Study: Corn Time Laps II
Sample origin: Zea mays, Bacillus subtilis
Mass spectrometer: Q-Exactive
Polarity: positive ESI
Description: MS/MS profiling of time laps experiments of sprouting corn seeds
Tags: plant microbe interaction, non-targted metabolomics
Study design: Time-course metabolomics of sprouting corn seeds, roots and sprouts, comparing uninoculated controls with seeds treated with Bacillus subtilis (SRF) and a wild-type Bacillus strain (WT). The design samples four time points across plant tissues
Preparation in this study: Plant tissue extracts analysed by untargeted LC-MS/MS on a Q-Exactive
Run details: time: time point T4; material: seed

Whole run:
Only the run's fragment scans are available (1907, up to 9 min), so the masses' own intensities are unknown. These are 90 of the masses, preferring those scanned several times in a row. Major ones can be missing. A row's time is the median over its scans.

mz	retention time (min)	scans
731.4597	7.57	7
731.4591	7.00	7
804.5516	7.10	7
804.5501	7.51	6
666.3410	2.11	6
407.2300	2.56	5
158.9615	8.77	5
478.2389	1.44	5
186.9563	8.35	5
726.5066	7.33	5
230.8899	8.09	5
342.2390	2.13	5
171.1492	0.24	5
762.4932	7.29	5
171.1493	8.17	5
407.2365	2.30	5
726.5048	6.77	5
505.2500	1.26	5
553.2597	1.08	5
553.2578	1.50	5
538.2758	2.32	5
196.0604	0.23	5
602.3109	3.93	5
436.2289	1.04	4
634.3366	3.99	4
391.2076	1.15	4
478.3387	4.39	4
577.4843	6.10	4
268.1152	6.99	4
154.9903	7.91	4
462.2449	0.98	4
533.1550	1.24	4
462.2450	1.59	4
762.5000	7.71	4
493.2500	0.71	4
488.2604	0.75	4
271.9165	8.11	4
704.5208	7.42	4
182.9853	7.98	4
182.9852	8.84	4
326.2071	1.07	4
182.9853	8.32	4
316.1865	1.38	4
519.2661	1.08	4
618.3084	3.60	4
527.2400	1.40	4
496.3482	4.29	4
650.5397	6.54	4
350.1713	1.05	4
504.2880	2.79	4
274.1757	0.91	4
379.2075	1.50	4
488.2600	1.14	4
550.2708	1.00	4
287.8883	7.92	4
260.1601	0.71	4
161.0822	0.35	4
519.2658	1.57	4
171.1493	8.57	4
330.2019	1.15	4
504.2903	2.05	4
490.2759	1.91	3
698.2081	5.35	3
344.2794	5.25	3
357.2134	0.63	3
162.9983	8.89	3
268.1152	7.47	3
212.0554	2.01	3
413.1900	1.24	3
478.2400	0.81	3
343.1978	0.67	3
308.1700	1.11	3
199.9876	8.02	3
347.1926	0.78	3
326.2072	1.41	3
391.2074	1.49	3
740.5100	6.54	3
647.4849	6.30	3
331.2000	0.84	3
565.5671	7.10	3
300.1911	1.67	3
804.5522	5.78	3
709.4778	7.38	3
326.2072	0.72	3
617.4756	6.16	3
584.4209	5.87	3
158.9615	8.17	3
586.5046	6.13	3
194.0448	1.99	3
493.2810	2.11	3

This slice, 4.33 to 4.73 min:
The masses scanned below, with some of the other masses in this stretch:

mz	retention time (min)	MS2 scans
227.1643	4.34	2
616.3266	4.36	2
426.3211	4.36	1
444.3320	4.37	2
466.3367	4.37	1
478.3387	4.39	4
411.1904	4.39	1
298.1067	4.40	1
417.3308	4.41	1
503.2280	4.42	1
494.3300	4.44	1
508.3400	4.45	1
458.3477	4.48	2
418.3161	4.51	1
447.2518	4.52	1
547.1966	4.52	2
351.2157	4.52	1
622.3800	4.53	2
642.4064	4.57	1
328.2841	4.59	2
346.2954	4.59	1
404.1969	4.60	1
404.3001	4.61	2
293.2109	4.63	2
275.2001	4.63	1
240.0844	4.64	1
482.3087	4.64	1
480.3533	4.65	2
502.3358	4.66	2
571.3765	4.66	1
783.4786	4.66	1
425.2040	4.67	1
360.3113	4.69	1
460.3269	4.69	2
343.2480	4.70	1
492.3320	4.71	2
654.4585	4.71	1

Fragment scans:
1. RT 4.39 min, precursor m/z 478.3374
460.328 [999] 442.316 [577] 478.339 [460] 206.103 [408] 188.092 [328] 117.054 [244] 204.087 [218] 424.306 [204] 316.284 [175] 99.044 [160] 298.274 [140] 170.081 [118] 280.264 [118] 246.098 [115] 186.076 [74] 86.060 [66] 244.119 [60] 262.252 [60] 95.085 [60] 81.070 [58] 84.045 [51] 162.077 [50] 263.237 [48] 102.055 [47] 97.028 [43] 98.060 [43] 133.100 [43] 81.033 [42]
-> Assigned product ions: 460.328 C24H46NO7+, 442.316 C24H44NO6+, 206.103 C8H16NO5+, 204.087 C8H14NO5+, 188.092 C8H14NO4+, 117.054 C5H9O3+. Ion formula C24H48NO8+; adduct and structure open.

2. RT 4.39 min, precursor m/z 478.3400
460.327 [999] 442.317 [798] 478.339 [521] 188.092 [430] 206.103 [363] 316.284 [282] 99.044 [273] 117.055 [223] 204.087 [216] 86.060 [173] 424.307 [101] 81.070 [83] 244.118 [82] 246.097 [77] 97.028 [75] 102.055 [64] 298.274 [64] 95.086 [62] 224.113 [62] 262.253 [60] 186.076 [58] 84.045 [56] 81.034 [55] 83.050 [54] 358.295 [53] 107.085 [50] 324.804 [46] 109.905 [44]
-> Assigned product ions: 460.327 C24H46NO7+, 442.317 C24H44NO6+, 188.092 C8H14NO4+. Ion C24H48NO8+, likely [M+H]+ of C24H47NO8; structure open.

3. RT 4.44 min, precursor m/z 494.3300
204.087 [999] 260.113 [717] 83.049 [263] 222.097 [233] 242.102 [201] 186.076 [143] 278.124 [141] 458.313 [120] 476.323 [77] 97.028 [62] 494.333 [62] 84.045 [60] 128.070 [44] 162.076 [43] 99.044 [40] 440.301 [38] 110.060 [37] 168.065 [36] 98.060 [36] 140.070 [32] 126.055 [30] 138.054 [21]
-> Ion C24H48NO9+, likely [M+H]+ of C24H47NO9; structure open.

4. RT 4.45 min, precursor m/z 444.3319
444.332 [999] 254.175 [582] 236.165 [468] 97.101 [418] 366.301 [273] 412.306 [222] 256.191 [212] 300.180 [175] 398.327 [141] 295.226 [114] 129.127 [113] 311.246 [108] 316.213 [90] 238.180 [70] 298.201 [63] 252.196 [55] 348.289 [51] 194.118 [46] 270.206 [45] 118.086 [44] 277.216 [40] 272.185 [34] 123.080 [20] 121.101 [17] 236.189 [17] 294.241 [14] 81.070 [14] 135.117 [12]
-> Ion C24H46NO6+, likely [M+H]+ of C24H45NO6; structure open.

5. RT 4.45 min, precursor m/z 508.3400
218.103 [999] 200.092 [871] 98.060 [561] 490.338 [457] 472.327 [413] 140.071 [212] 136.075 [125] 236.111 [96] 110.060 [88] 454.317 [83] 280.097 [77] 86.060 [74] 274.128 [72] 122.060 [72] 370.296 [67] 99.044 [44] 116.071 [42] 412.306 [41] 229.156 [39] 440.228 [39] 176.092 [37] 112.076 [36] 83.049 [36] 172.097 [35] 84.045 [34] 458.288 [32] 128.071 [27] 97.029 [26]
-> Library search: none. Candidate ion formulas, none certain: C25H51NO7P+ 0.52. If right, neutral C25H50NO7P, [M+H]+. Under C25H51NO7P+: fragment formulas: 200.092 C9H14NO4+, 140.071 C7H10NO2+, 98.060 C5H8NO+.

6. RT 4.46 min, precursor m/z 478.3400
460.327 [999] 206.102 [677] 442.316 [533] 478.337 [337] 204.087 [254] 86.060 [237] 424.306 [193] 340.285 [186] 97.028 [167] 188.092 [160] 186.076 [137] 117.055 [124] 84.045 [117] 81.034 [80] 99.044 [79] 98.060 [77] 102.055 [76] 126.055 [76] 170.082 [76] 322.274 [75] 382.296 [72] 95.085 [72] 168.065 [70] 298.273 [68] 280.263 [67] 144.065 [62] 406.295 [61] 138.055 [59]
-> Ion C24H48NO8+, likely [M+H]+ of C24H47NO8; structure open.

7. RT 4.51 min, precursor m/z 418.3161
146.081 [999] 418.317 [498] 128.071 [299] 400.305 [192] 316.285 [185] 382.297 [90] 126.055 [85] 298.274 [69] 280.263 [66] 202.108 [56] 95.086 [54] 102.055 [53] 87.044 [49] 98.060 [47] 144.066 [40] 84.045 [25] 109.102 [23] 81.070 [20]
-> Ion formula C22H44NO6+; adduct and structure open.

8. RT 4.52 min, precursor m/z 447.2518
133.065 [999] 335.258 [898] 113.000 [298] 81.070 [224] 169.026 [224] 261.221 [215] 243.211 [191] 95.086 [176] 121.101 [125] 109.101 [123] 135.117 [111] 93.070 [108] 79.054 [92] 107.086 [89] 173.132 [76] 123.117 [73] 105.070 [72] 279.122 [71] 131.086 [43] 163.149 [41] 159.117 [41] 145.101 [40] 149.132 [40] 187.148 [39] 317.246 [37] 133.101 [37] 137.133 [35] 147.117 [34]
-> Ion formula probably C22H40O7P+.
Possible structures for C22H39O7P [M+H]+ (probability): CCC=CCC=CCC=CCCCCCCCC(=O)OCC(O)COP(=O)(O)OC (in silico): 0.17; not listed: 0.83

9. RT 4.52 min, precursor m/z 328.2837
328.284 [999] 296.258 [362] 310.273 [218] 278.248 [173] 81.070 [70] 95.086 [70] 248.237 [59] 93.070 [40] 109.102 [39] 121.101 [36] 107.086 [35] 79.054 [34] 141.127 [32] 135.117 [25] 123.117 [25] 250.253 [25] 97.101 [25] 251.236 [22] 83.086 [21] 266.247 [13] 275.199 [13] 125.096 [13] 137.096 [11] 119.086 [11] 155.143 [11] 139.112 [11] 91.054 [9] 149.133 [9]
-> Ion formula C19H38NO3+; adduct and structure open.
Possible structures for C19H37NO3 [M+H]+ (probability): methyl 12-(5-hydroxy-6-methylpiperidin-2-yl)dodecanoate, COC(=O)CCCCCCCCCCCC1CCC(O)C(C)N1: 0.08; CCCCCCC(O)CC1NC1CCCCCCCC(=O)OC: 0.03; not listed: 0.89

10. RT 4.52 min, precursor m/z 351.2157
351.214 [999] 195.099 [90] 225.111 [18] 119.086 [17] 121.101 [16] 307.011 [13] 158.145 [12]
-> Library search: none. Formula: undetermined. Fragments with one fitting formula: 121.101 C9H13+, 119.086 C9H11+.

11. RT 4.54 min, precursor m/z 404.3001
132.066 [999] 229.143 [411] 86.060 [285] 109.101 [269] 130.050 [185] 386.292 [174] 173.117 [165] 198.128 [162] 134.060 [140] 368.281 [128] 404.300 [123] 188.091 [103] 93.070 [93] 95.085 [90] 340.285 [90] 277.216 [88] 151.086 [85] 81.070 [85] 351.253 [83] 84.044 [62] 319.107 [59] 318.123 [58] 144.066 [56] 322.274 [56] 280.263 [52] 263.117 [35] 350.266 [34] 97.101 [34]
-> Fragment formulas: 229.143 C12H21O4+, 132.066 C5H10NO3+, 109.101 C8H13+, 86.060 C4H8NO+. Ion C21H42NO6+, likely [M+H]+ of C21H41NO6; structure open.

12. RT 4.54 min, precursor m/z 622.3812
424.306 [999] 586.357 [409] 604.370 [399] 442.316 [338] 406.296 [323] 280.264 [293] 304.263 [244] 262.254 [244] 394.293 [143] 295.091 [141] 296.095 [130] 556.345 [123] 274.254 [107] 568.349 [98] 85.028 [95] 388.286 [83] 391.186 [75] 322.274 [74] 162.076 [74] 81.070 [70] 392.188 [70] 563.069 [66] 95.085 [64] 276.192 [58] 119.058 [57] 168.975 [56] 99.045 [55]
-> Ion C30H56NO12+, likely [M+H]+ of C30H55NO12; structure open.

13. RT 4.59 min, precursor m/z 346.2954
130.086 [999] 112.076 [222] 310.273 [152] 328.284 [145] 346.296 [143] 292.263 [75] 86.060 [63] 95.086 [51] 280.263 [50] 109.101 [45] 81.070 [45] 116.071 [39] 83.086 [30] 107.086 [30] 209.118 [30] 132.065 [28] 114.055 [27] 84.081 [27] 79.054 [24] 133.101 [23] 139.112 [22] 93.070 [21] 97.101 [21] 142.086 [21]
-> Fragment formulas: 130.086 C6H12NO2+, 112.076 C6H10NO+. Ion C19H40NO4+, likely [M+H]+ of C19H39NO4; structure open.

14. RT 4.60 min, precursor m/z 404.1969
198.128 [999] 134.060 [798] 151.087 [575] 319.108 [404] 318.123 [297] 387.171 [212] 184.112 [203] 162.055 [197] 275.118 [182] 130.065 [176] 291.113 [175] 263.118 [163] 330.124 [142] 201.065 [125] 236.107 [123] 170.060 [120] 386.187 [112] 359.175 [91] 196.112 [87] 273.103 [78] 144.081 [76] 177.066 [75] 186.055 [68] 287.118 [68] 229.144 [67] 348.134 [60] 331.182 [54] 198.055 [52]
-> Ion C24H26N3O3+, likely [M+H]+ of C24H25N3O3; structure open.
Possible structures for C24H25N3O3 [M+H]+ (probability): C=CC(C)(C)C12CC3(O)C(=O)N(C)c4ccccc4C(=O)N3C1Nc1ccccc12: 0.12; CC(C)=CCn1cc(CC2(O)NC(=O)c3ccccc3N(C)C2=O)c2ccccc21 (in silico): 0.03; not listed: 0.85

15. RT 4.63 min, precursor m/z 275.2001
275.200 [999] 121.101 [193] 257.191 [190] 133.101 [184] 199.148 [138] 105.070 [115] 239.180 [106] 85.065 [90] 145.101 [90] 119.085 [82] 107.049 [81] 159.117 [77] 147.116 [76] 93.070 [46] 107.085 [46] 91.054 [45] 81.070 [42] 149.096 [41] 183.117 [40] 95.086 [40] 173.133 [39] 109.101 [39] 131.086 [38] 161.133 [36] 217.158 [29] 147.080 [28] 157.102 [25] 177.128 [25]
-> Assigned product ions: 257.191 C18H25O+, 199.148 C15H19+, 133.101 C10H13+, 121.101 C9H13+. Ion formula C18H27O2+; adduct and structure open.

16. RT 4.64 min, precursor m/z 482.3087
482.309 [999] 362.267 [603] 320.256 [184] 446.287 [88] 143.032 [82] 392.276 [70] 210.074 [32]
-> Ion formula C24H45NNaO7+; adduct and structure open. This ion alone may not settle the call.

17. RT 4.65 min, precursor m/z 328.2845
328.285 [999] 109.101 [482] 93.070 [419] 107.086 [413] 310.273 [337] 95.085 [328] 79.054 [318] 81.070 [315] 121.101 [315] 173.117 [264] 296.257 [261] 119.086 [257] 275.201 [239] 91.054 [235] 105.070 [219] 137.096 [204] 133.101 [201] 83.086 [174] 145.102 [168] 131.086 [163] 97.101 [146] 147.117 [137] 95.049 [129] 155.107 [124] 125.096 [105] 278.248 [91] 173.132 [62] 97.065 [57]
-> Comes out with scan 13, and together they fit one molecule, C19H39NO4, as [M+H]+ there and [M+H-H2O]+ here. That would make the ion C19H38NO3+.

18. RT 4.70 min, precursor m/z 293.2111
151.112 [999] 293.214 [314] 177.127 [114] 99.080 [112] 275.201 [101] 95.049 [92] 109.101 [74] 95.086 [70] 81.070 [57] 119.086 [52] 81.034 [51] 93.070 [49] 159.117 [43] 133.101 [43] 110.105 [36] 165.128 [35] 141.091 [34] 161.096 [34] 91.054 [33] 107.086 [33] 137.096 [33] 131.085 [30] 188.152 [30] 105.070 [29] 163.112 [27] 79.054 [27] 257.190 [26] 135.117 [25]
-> Ion formula C18H29O3+; adduct and structure open.

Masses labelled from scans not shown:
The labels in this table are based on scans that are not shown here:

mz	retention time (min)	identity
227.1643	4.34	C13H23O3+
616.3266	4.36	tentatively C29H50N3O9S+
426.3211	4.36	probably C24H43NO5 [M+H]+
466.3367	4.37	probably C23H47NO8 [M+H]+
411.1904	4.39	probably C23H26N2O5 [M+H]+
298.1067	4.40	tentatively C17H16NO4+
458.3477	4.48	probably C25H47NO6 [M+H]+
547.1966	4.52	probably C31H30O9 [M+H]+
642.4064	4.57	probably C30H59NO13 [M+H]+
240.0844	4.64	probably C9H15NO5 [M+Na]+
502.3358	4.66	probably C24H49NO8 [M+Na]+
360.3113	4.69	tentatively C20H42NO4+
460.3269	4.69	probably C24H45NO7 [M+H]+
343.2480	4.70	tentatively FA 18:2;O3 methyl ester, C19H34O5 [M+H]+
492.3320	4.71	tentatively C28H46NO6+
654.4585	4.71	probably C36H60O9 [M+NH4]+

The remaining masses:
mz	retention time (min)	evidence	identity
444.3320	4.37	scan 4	probably C24H45NO6 [M+H]+
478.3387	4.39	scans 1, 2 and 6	probably C24H47NO8 [M+H]+
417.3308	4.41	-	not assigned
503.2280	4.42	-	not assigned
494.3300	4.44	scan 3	probably C24H47NO9 [M+H]+
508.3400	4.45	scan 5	not assigned
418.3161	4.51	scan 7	C22H44NO6+
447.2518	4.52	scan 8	tentatively C22H40O7P+
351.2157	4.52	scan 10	not assigned
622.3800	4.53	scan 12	probably C30H55NO12 [M+H]+
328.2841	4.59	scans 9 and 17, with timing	probably [M+H-H2O]+ of the molecule that gives 346.2954 (C19H39NO4)
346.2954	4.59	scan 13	probably C19H39NO4 [M+H]+
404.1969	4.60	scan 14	probably C24H25N3O3 [M+H]+
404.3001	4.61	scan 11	probably C21H41NO6 [M+H]+
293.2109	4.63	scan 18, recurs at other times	C18H29O3+ (perhaps background, or a peak's tail)
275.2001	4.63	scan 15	C18H27O2+
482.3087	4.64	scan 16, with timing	probably [M+Na]+ of the molecule that gives 460.3269 (C24H45NO7)
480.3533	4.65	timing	probably [M+H]+ of the molecule that gives 502.3358 (C24H49NO8)
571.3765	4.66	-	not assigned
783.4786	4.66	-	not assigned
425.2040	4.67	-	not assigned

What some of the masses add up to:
- At 4.59 min, 2 masses probably come from one molecule, C19H39NO4: 346.2954 [M+H]+ and 328.2841 [M+H-H2O]+.
- At 4.66 min, 2 masses probably come from one molecule, C24H49NO8: 502.3358 [M+Na]+ and 480.3533 [M+H]+.
- At 4.69 min, 2 masses probably come from one molecule, C24H45NO7: 460.3269 [M+H]+ and 482.3087 [M+Na]+.